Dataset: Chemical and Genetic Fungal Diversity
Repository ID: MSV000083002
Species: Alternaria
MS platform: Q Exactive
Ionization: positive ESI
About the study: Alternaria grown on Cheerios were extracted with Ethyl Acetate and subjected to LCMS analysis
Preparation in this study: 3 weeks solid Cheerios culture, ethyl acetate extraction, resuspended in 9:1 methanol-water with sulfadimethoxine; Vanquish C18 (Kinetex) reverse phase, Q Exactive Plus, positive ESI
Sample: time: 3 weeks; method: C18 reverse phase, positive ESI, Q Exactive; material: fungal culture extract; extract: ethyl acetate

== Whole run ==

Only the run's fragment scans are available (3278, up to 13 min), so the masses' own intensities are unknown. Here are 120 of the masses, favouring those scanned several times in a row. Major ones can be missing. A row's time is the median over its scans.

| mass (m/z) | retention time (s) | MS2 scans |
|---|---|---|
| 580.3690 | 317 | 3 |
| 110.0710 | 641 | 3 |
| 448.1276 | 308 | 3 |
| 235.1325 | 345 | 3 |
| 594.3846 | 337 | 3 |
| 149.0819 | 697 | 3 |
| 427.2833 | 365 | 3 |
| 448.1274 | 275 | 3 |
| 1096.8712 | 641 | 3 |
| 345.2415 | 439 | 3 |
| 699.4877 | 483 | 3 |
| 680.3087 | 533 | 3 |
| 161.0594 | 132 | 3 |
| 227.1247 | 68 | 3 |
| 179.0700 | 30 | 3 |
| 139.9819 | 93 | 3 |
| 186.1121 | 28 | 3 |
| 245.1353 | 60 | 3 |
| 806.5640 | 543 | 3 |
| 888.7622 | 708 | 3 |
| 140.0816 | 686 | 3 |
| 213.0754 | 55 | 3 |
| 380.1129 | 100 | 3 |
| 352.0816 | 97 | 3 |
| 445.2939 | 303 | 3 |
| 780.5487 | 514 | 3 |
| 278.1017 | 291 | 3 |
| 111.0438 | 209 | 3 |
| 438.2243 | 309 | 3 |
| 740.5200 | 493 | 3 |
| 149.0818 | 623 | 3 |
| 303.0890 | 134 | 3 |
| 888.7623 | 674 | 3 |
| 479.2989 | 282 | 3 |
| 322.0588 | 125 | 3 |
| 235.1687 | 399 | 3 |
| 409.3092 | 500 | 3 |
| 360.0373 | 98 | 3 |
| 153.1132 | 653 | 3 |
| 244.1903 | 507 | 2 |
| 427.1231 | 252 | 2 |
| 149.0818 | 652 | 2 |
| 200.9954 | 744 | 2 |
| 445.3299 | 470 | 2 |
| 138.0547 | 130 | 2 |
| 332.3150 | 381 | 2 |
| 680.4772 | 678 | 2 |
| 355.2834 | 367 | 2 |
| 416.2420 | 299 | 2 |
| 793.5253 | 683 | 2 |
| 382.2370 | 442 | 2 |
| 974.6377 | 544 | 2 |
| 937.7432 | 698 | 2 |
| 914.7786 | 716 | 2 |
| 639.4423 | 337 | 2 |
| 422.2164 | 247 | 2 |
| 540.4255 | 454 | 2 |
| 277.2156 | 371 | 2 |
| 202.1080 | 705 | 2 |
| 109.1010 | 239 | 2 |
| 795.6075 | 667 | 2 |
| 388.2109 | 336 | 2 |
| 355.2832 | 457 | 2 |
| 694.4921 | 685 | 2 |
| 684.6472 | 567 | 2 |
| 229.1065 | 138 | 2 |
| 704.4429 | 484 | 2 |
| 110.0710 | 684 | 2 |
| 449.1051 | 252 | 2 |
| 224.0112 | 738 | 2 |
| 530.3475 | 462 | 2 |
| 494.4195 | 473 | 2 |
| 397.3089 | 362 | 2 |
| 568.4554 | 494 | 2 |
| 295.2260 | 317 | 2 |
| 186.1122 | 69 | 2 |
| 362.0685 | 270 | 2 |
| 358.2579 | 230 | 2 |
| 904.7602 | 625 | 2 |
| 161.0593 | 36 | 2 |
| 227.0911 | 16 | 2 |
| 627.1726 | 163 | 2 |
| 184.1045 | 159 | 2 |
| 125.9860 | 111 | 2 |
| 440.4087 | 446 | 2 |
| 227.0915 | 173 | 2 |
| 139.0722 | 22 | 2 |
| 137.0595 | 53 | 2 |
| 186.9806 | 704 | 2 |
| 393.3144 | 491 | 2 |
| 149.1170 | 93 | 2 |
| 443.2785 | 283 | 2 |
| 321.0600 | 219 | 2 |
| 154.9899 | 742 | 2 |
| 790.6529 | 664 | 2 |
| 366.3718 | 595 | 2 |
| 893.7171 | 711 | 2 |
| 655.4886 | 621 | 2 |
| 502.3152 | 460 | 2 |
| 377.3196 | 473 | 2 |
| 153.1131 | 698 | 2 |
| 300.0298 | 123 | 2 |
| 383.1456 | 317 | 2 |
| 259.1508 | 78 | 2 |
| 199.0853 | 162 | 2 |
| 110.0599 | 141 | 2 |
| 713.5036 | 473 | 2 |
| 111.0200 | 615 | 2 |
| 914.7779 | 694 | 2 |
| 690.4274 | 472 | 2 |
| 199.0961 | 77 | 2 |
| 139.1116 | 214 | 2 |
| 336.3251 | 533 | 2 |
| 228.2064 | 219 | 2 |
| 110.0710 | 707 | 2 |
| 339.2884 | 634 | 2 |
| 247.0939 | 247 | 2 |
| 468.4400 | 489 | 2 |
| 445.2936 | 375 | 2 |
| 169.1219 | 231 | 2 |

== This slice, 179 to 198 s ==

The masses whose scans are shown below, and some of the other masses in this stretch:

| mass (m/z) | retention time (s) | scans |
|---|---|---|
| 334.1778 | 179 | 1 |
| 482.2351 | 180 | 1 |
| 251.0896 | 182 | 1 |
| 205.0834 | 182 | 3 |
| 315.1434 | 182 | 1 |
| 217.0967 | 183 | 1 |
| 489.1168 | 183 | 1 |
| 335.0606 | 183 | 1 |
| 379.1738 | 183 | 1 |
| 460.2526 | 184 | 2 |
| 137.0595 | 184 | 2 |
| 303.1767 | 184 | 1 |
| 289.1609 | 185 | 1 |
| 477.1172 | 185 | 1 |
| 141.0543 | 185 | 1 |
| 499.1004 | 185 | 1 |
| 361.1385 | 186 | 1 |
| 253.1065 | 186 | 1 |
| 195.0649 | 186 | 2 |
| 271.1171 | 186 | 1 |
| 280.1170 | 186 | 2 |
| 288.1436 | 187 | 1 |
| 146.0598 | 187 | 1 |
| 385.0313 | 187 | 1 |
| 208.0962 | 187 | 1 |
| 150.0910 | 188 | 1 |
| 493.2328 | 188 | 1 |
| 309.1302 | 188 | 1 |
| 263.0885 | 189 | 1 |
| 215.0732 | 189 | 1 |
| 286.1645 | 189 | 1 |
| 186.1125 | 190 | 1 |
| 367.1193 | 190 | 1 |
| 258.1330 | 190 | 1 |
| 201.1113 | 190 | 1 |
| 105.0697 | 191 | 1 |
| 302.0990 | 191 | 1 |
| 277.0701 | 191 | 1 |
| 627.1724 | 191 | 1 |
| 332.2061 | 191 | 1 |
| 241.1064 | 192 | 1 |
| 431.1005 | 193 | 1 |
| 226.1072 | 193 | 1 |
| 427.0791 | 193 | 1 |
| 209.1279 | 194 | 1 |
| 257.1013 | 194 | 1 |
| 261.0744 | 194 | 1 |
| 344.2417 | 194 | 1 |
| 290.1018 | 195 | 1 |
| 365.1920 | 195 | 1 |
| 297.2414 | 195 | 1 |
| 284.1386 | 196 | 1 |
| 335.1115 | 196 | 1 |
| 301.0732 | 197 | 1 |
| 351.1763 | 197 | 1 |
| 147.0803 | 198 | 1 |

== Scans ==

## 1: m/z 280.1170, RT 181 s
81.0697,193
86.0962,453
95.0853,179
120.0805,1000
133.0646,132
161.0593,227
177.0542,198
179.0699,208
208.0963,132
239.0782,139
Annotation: Ion C14H18NO5+, likely [M+H]+ of C14H17NO5; structure open.
Peaks:
  81.0697 = C6H9+
  86.0962 = C5H12N+
  95.0853 = C7H11+
  120.0805 = C8H10N+
  133.0646 = C9H9O+
  161.0593 = C10H9O2+
  177.0542 = C10H9O3+
  179.0699 = C10H11O3+
  208.0963 = C11H14NO3+ (loss of C3H4O2)
  239.0782 = C11H13NO5+•

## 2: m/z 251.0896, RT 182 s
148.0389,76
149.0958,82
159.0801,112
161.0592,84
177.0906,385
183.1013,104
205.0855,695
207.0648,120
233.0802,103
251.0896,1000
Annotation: Ion formula probably C13H15O5+. A better scan would help confirm this.
Peaks:
  149.0958 = C10H13O+
  159.0801 = C11H11O+ (loss of C2H4O4)
  161.0592 = C10H9O2+ (loss of C3H6O3)
  177.0906 = C11H13O2+ (loss of C2H2O3)
  205.0855 = C12H13O3+ (loss of CH2O2)
  207.0648 = C11H11O4+ (loss of C2H4O)
  233.0802 = C13H13O4+ (loss of H2O)
  251.0896 = C13H15O5+ precursor

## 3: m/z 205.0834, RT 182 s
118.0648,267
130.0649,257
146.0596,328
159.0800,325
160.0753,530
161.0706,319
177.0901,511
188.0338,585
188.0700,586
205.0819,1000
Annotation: Ion formula probably C10H14NaO3+. A better scan would help confirm this.

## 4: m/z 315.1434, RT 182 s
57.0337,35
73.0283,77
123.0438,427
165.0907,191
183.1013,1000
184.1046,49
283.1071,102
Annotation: Ion formula probably C15H23O7+.
Possible structures for C15H22O7 [M+H]+ (probability):
  CC(CCc1ccc(O)cc1O)OC1OCC(O)C(O)C1O (11%)
  CC1=CC(=O)OC2CC(OC3OCC(O)C(O)C3O)CCC12 (3%)
  none of these (86%)
Peaks:
  73.0283 = C3H5O2+
  123.0438 = C7H7O2+
  165.0907 = C10H13O2+
  183.1013 = C10H15O3+

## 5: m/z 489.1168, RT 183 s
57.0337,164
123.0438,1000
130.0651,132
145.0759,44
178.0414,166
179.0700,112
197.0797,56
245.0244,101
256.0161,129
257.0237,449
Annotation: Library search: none. Formula candidates: C19H25N2O11S+, score 0.36. Small ions: 130.0651 C9H8N+, 123.0438 C7H7O2+, 57.0337 C3H5O+.

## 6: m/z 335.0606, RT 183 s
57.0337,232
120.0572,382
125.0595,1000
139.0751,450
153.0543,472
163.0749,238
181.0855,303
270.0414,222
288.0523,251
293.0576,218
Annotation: C16H16ClN2O2S+ fits the precursor's mass; [M+H]+ of C16H15ClN2O2S. Structure not assigned.
Peaks:
  57.0337 = C3H5O+
  125.0595 = C7H9O2+
  139.0751 = C8H11O2+
  163.0749 = C10H11O2+

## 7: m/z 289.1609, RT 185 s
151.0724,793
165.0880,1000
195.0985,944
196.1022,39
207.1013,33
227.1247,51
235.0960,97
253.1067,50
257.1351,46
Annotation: Ion formula C10H21N6O4+; adduct and structure open. Likely class: Organooxygen compounds.
Peaks:
  195.0985 = C7H11N6O+
  227.1247 = C8H15N6O2+ (loss of C2H6O2)
  257.1351 = C9H17N6O3+ (loss of CH4O)

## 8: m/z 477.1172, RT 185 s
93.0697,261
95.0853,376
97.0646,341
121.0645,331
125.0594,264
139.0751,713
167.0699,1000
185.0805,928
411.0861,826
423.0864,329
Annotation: The ion is best explained as C26H21O9+.
Peaks:
  93.0697 = C7H9+
  95.0853 = C7H11+
  97.0646 = C6H9O+
  121.0645 = C8H9O+
  125.0594 = C7H9O2+
  139.0751 = C8H11O2+
  167.0699 = C9H11O3+
  411.0861 = C25H15O6+
  423.0864 = C26H15O6+ (loss of 3 H2O)

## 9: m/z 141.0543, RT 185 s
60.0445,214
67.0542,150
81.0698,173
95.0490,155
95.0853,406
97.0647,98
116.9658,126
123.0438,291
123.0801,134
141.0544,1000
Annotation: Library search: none. No formula scored well. Losses from the precursor: H2O to 123.0438, CO2 to 97.0647, CH2O2 to 95.0490, C2H2O3 to 67.0542. Small ions: 123.0438 C7H7O2+, 97.0647 C6H9O+, 95.0490 C6H7O+, 81.0698 C6H9+, 67.0542 C5H7+, 60.0445 C2H6NO+.

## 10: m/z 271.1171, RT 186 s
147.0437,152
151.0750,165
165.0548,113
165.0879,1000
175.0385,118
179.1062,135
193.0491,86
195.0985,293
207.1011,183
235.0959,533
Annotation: Ion C13H19O6+, likely [M+H]+ of C13H18O6; structure open.
Peaks:
  147.0437 = C9H7O2+
  151.0750 = C9H11O2+
  165.0548 = C9H9O3+
  175.0385 = C10H7O3+
  179.1062 = C11H15O2+ (loss of C2H4O4)
  193.0491 = C10H9O4+
  207.1011 = C12H15O3+ (loss of CH2O2 + H2O)
  235.0959 = C13H15O4+ (loss of 2 H2O)

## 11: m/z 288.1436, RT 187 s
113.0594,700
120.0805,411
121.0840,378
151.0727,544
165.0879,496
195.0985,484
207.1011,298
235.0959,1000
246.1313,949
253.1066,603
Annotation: Appears at about the same time as scan 10, and together they fit one molecule, C13H18O6, as [M+H]+ there and [M+NH4]+ here. That would make the ion C13H22NO6+.
Peaks:
  113.0594 = C6H9O2+
  207.1011 = C12H15O3+
  235.0959 = C13H15O4+ (loss of 2 H2O + NH3)
  253.1066 = C13H17O5+ (loss of H2O + NH3)

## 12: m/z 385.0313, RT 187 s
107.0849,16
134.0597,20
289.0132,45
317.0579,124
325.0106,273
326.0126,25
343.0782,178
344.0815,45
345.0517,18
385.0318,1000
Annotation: Ion formula probably C14H16Cl2N2NaO5+. Another ion of the same compound would help confirm this.

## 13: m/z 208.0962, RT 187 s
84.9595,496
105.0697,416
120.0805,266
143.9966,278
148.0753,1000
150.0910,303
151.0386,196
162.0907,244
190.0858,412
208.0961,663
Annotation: Ion formula C11H14NO3+; adduct and structure open.
Peaks:
  105.0697 = C8H9+
  120.0805 = C8H10N+ (loss of C3H4O3)
  148.0753 = C9H10NO+ (loss of C2H4O2)
  150.0910 = C9H12NO+ (loss of C2H2O2)
  151.0386 = C8H7O3+ (loss of C3H7N)
  162.0907 = C10H12NO+ (loss of CH2O2)
  190.0858 = C11H12NO2+ (loss of H2O)
  208.0961 = C11H14NO3+ precursor

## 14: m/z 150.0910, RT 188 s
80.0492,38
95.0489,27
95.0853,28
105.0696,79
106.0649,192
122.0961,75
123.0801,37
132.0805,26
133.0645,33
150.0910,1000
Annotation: Ion formula C9H12NO+; adduct and structure open.
Peaks:
  80.0492 = C5H6N+ (loss of C4H6O)
  95.0489 = C6H7O+ (loss of C3H5N)
  95.0853 = C7H11+ (loss of C2HNO)
  105.0696 = C8H9+ (loss of CH3NO)
  106.0649 = C7H8N+ (loss of C2H4O)
  122.0961 = C8H12N+ (loss of CO)
  123.0801 = C8H11O+ (loss of HCN)
  132.0805 = C9H10N+ (loss of H2O)
  133.0645 = C9H9O+ (loss of NH3)
  150.0910 = C9H12NO+ precursor

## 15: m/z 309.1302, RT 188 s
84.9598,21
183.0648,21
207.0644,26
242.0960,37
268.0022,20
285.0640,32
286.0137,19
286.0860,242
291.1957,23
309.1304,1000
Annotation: Ion formula probably C14H22NaO6+. A better scan would help confirm this.

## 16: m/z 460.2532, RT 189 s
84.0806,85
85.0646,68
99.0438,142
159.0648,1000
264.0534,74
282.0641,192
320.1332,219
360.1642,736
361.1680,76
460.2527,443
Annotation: Ion C22H38NO9+, likely [M+H]+ of C22H37NO9; structure open.
Possible structures for C22H37NO9 [M+H]+ (probability):
  COC(=O)CCC(=O)OCCOC(=O)CCC(=O)OCCN1C(C)(C)CC(O)CC1(C)C (in silico) (18%)
  none of these (82%)
Peaks:
  84.0806 = C5H10N+
  85.0646 = C5H9O+
  99.0438 = C5H7O2+
  159.0648 = C7H11O4+
  320.1332 = C13H22NO8+
  360.1642 = C16H26NO8+
  460.2527 = C22H38NO9+ precursor

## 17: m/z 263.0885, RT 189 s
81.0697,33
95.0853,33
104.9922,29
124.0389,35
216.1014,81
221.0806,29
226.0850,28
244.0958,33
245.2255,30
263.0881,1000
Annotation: Ion formula C12H16NaO5+; adduct and structure open. A better scan would help confirm this.

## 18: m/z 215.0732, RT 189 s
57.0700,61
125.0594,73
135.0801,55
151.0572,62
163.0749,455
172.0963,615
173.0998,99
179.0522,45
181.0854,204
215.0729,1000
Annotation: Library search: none. No formula scored well. Losses from the precursor: H2S to 181.0854, CH2O2 + H2O to 151.0572. Small ions: 135.0801 C9H11O+, 125.0594 C7H9O2+, 57.0700 C4H9+.

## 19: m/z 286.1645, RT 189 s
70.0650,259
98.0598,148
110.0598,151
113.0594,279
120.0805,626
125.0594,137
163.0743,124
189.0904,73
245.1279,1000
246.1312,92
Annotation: Ion formula probably C14H24NO5+. A better scan would help confirm this.
Peaks:
  70.0650 = C4H8N+
  98.0598 = C5H8NO+
  110.0598 = C6H8NO+
  113.0594 = C6H9O2+
  120.0805 = C8H10N+
  125.0594 = C7H9O2+
  189.0904 = C12H13O2+

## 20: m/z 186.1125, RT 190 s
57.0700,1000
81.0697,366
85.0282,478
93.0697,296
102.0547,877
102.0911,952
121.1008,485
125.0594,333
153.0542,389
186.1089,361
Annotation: Ion C9H16NO3+, likely [M+H]+ of C9H15NO3; structure open.
Possible structures for C9H15NO3 [M+H]+ (probability):
  CC(=O)CC(=O)NC(=O)CC(C)C (in silico) (7%)
  2-methyl-N-(3-oxobutanoyl)butanamide, CCC(C)C(=O)NC(=O)CC(C)=O (6%)
  N-(3-oxobutanoyl)pentanamide, CCCCC(=O)NC(=O)CC(C)=O (4%)
  none of these (83%)
Peaks:
  57.0700 = C4H9+
  81.0697 = C6H9+
  85.0282 = C4H5O2+
  93.0697 = C7H9+ (loss of C2H7NO3)
  102.0547 = C4H8NO2+ (loss of C5H8O)
  102.0911 = C5H12NO+ (loss of C4H4O2)
  125.0594 = C7H9O2+ (loss of C2H7NO)

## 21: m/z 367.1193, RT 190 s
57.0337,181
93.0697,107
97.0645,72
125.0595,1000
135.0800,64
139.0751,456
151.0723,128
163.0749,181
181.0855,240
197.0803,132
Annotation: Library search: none. Formula candidates: C12H24NaO11+, score 0.12. Small ions: 135.0800 C9H11O+, 125.0595 C7H9O2+, 97.0645 C6H9O+, 93.0697 C7H9+, 57.0337 C3H5O+.

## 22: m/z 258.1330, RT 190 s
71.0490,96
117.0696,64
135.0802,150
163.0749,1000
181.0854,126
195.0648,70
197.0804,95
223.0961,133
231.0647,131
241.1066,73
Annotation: Ion C12H20NO5+, likely [M+NH4]+ of C12H16O5; structure open.
Peaks:
  71.0490 = C4H7O+
  117.0696 = C9H9+
  135.0802 = C9H11O+
  163.0749 = C10H11O2+
  181.0854 = C10H13O3+ (loss of C2H7NO2)
  195.0648 = C10H11O4+
  197.0804 = C10H13O4+ (loss of C2H7NO)
  223.0961 = C12H15O4+ (loss of H2O + NH3)
  241.1066 = C12H17O5+ (loss of NH3)

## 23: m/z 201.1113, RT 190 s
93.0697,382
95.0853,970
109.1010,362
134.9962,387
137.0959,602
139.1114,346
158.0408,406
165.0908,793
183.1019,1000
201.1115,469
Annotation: Ion formula C10H17O4+; adduct and structure open.
Peaks:
  93.0697 = C7H9+
  95.0853 = C7H11+
  109.1010 = C8H13+ (loss of C2H4O4)
  137.0959 = C9H13O+ (loss of CH2O2 + H2O)
  139.1114 = C9H15O+ (loss of CH2O3)
  165.0908 = C10H13O2+ (loss of 2 H2O)
  183.1019 = C10H15O3+ (loss of H2O)
  201.1115 = C10H17O4+ precursor

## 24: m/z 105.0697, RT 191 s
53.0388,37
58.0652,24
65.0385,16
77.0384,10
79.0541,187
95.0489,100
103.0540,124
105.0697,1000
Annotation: Ion formula C8H9+; adduct and structure open.

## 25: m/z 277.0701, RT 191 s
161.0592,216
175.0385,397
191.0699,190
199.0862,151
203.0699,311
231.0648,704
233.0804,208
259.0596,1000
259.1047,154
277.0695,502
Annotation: Ion C14H13O6+, likely [M+H]+ of C14H12O6; structure open.
Peaks:
  161.0592 = C10H9O2+
  175.0385 = C10H7O3+
  191.0699 = C11H11O3+ (loss of C3H2O3)
  203.0699 = C12H11O3+ (loss of C2H2O3)
  231.0648 = C13H11O4+ (loss of CH2O2)
  233.0804 = C13H13O4+ (loss of CO2)
  259.0596 = C14H11O5+ (loss of H2O)
  277.0695 = C14H13O6+ precursor

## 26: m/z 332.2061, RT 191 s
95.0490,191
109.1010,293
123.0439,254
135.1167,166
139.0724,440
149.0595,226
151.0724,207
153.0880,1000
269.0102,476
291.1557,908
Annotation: Ion formula probably C16H30NO6+. A better scan would help confirm this. Much of the strong signal is not assigned to this ion.

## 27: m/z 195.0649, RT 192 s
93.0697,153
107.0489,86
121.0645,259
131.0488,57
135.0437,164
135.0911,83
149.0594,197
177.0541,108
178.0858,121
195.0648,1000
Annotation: Ion formula C10H11O4+; adduct and structure open.
Peaks:
  93.0697 = C7H9+
  107.0489 = C7H7O+ (loss of C3H4O3)
  121.0645 = C8H9O+ (loss of C2H2O3)
  131.0488 = C9H7O+ (loss of CH2O2 + H2O)
  135.0437 = C8H7O2+ (loss of C2H4O2)
  149.0594 = C9H9O2+ (loss of CH2O2)
  177.0541 = C10H9O3+ (loss of H2O)
  195.0648 = C10H11O4+ precursor

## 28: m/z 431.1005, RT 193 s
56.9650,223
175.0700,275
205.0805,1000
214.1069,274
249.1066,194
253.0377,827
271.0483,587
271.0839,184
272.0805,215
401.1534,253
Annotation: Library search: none. No formula scored well.

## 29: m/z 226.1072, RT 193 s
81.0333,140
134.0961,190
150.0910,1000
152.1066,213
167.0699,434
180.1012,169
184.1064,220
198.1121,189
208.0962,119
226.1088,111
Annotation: Ion C11H16NO4+, likely [M+H]+ of C11H15NO4; structure open.
Peaks:
  81.0333 = C5H5O+
  134.0961 = C9H12N+ (loss of C2H4O4)
  150.0910 = C9H12NO+ (loss of C2H4O3)
  152.1066 = C9H14NO+ (loss of C2H2O3)
  167.0699 = C9H11O3+ (loss of C2H5NO)
  180.1012 = C10H14NO2+ (loss of CH2O2)
  198.1121 = C10H16NO3+ (loss of CO)
  208.0962 = C11H14NO3+ (loss of H2O)
  226.1088 = C11H16NO4+ precursor

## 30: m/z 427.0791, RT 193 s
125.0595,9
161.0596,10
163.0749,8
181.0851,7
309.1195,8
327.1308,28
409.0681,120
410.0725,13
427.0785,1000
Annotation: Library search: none. No formula scored well. Losses from the precursor: H2O to 409.0681. Small ions: 125.0595 C7H9O2+.

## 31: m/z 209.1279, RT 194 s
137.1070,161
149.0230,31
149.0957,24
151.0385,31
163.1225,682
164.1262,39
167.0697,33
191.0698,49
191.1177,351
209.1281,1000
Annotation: Ion formula C11H17N2O2+; adduct and structure open.
Peaks:
  137.1070 = C8H13N2+ (loss of C3H4O2)
  163.1225 = C10H15N2+ (loss of CH2O2)
  191.1177 = C11H15N2O+ (loss of H2O)
  209.1281 = C11H17N2O2+ precursor

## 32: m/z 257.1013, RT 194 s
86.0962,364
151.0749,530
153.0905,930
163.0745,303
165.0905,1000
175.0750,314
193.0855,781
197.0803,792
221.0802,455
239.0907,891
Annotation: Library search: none. No formula scored well. Losses from the precursor: H2O to 239.0907, 2 H2O to 221.0802, C2H4O2 to 197.0803, CH2O2 + H2O to 193.0855. Small ions: 86.0962 C5H12N+. Often a marker: 86.0962 (leucine or isoleucine immonium); isomers are possible.

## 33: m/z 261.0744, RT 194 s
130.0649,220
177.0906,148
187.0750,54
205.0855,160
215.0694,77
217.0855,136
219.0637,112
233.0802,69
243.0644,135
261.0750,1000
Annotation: Ion formula probably C9H14ClN4O3+.
Peaks:
  177.0906 = C6H14ClN4+ (loss of C3O3)
  187.0750 = C7H12ClN4+ (loss of C2H2O3)
  205.0855 = C7H14ClN4O+ (loss of C2O2)
  215.0694 = C8H12ClN4O+ (loss of CH2O2)
  217.0855 = C8H14ClN4O+ (loss of CO2)
  219.0637 = C7H12ClN4O2+ (loss of C2H2O)
  233.0802 = C8H14ClN4O2+ (loss of CO)
  243.0644 = C9H12ClN4O2+ (loss of H2O)
  261.0750 = C9H14ClN4O3+ precursor

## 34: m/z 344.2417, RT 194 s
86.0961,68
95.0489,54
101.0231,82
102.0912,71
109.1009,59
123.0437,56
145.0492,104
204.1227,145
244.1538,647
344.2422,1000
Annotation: Ion C18H34NO5+, likely [M+H]+ of C18H33NO5; structure open. Likely class: Fatty Acyls.
Possible structures for C18H33NO5 [M+H]+ (probability):
  CC(C)OC(=O)CCC(=O)OCCN1C(C)(C)CC(O)CC1(C)C (in silico) (8%)
  COC(C)C(=O)CCC(=O)OCCN1C(C)(C)CC(O)CC1(C)C (6%)
  CCCOC(=O)CCC(=O)OCCN1C(C)(C)CC(O)CC1(C)C (in silico) (4%)
  none of these (82%)
Peaks:
  86.0961 = C5H12N+
  95.0489 = C6H7O+
  101.0231 = C4H5O3+
  102.0912 = C5H12NO+
  109.1009 = C8H13+
  123.0437 = C7H7O2+
  145.0492 = C6H9O4+
  204.1227 = C9H18NO4+
  244.1538 = C12H22NO4+
  344.2422 = C18H34NO5+ precursor

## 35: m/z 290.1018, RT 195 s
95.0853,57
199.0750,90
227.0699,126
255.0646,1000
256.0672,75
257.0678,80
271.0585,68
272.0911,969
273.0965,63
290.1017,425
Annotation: Ion formula C15H16NO5+; adduct and structure open.
Peaks:
  95.0853 = C7H11+
  199.0750 = C13H11O2+ (loss of C2H5NO3)
  227.0699 = C14H11O3+ (loss of CH5NO2)
  255.0646 = C15H11O4+ (loss of H2O + NH3)
  272.0911 = C15H14NO4+ (loss of H2O)
  290.1017 = C15H16NO5+ precursor

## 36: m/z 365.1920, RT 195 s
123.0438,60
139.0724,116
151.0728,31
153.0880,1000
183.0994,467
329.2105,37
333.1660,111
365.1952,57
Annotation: Ion C18H30NaO6+, likely [M+Na]+ of C18H30O6; structure open. A better scan would help confirm this.
Peaks:
  123.0438 = C7H7O2+
  139.0724 = C6H12NaO2+
  153.0880 = C7H14NaO2+
  183.0994 = C8H16NaO3+
  333.1660 = C17H26NaO5+ (loss of CH4O)
  365.1952 = C18H30NaO6+ precursor

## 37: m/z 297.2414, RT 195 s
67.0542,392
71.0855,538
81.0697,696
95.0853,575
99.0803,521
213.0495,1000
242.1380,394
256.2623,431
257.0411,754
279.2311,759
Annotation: Ion formula C18H33O3+; adduct and structure open.
Peaks:
  67.0542 = C5H7+
  71.0855 = C5H11+
  81.0697 = C6H9+
  95.0853 = C7H11+
  99.0803 = C6H11O+
  279.2311 = C18H31O2+ (loss of H2O)

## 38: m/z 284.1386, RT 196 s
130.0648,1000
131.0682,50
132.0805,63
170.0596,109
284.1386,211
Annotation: [M+H]+, C16H17N3O2, N12CCCC1C(=O)NC(Cc1c[nH]c3ccccc13)C2=O, cyclo(L-Trp-L-Pro) [level 2].
Peaks:
  130.0648 = C9H8N+ indolylmethyl (quinolinium)
  132.0805 = C9H10N+ (piece *Cc1c[nH]c2ccccc12)
  170.0596 = C11H8NO+
  284.1386 = C16H18N3O2+ precursor

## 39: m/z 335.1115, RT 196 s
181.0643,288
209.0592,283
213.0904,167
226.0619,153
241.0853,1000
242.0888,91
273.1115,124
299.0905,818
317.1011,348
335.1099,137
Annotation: Ion C17H19O7+, likely [M+H]+ of C17H18O7; structure open.
Peaks:
  181.0643 = C13H9O+
  209.0592 = C14H9O2+
  213.0904 = C14H13O2+
  226.0619 = C14H10O3+•
  241.0853 = C15H13O3+ (loss of C2H6O4)
  273.1115 = C16H17O4+ (loss of CH2O3)
  299.0905 = C17H15O5+ (loss of 2 H2O)
  317.1011 = C17H17O6+ (loss of H2O)
  335.1099 = C17H19O7+ precursor

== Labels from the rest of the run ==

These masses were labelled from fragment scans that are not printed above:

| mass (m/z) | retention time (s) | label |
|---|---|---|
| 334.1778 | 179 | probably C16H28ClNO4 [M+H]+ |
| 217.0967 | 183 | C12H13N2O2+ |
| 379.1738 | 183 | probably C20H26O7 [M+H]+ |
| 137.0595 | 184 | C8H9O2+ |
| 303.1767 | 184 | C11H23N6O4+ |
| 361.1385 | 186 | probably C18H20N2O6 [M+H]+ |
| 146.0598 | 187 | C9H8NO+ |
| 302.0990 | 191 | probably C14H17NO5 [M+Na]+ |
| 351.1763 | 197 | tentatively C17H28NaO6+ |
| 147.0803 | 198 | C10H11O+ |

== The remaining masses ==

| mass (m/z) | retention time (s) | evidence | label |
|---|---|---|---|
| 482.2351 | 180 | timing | probably [M+Na]+ of the molecule that gives 460.2526 (C22H37NO9) |
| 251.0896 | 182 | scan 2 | tentatively C13H15O5+ |
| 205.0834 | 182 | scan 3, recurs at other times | tentatively C10H14NaO3+ (perhaps background, or a peak's tail) |
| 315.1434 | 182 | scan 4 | tentatively C15H23O7+ |
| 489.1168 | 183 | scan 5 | unlabelled |
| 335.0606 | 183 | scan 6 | probably C16H15ClN2O2S [M+H]+ |
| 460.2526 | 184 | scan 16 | probably C22H37NO9 [M+H]+ |
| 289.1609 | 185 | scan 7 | C10H21N6O4+ |
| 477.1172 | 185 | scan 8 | C26H21O9+ |
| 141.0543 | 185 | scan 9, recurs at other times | unlabelled (perhaps background, or a peak's tail) |
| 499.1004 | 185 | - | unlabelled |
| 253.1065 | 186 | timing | probably [M+H-H2O]+ of the molecule that gives 271.1171 (C13H18O6) |
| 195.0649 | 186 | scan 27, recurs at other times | C10H11O4+ (perhaps background, or a peak's tail) |
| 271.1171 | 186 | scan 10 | probably C13H18O6 [M+H]+ |
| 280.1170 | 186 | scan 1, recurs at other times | probably C14H17NO5 [M+H]+ (perhaps background, or a peak's tail) |
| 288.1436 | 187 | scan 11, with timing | probably [M+NH4]+ of the molecule that gives 271.1171 (C13H18O6) |
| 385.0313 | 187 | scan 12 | tentatively C14H16Cl2N2NaO5+ |
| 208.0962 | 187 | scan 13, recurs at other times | C11H14NO3+ (perhaps background, or a peak's tail) |
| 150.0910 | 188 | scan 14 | C9H12NO+ |
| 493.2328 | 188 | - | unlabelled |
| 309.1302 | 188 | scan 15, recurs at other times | tentatively C14H22NaO6+ (perhaps background, or a peak's tail) |
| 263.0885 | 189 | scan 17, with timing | probably [M+Na]+ of the molecule that gives 258.1330 (C12H16O5) |
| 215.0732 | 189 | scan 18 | unlabelled |
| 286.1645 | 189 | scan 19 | tentatively C14H24NO5+ |
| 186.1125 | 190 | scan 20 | probably C9H15NO3 [M+H]+ |
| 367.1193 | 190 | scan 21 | unlabelled |
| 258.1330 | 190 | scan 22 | probably C12H16O5 [M+NH4]+ |
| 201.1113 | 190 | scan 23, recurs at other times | C10H17O4+ (perhaps background, or a peak's tail) |
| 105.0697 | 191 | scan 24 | probably C8H9+ |
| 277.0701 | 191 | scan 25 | probably C14H12O6 [M+H]+ |
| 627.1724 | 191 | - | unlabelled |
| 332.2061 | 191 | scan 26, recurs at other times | tentatively C16H30NO6+ (the spectrum may be mixed) (perhaps background, or a peak's tail) |
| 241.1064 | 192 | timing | probably [M+H]+ of the molecule that gives 258.1330 (C12H16O5) |
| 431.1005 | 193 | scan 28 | unlabelled |
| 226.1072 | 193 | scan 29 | probably C11H15NO4 [M+H]+ |
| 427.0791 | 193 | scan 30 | unlabelled |
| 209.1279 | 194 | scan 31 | C11H17N2O2+ |
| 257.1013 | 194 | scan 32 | unlabelled |
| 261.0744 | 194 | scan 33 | tentatively C9H14ClN4O3+ |
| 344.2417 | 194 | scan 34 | probably C18H33NO5 [M+H]+ |
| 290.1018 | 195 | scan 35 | C15H16NO5+ |
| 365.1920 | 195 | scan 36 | probably C18H30O6 [M+Na]+ |
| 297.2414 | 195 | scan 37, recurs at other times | C18H33O3+ (perhaps background, or a peak's tail) |
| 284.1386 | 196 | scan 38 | putatively cyclo(L-Trp-L-Pro), C16H17N3O2 [M+H]+ |
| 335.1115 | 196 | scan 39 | probably C17H18O7 [M+H]+ |
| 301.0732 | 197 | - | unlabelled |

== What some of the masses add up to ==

- At 184 s, 2 masses probably come from one molecule, C22H37NO9: 460.2526 [M+H]+ and 482.2351 [M+Na]+.
- At 186 s, 3 masses probably come from one molecule, C13H18O6: 271.1171 [M+H]+, 288.1436 [M+NH4]+ and 253.1065 [M+H-H2O]+.
- At 190 s, 3 masses probably come from one molecule, C12H16O5: 258.1330 [M+NH4]+, 241.1064 [M+H]+ and 263.0885 [M+Na]+.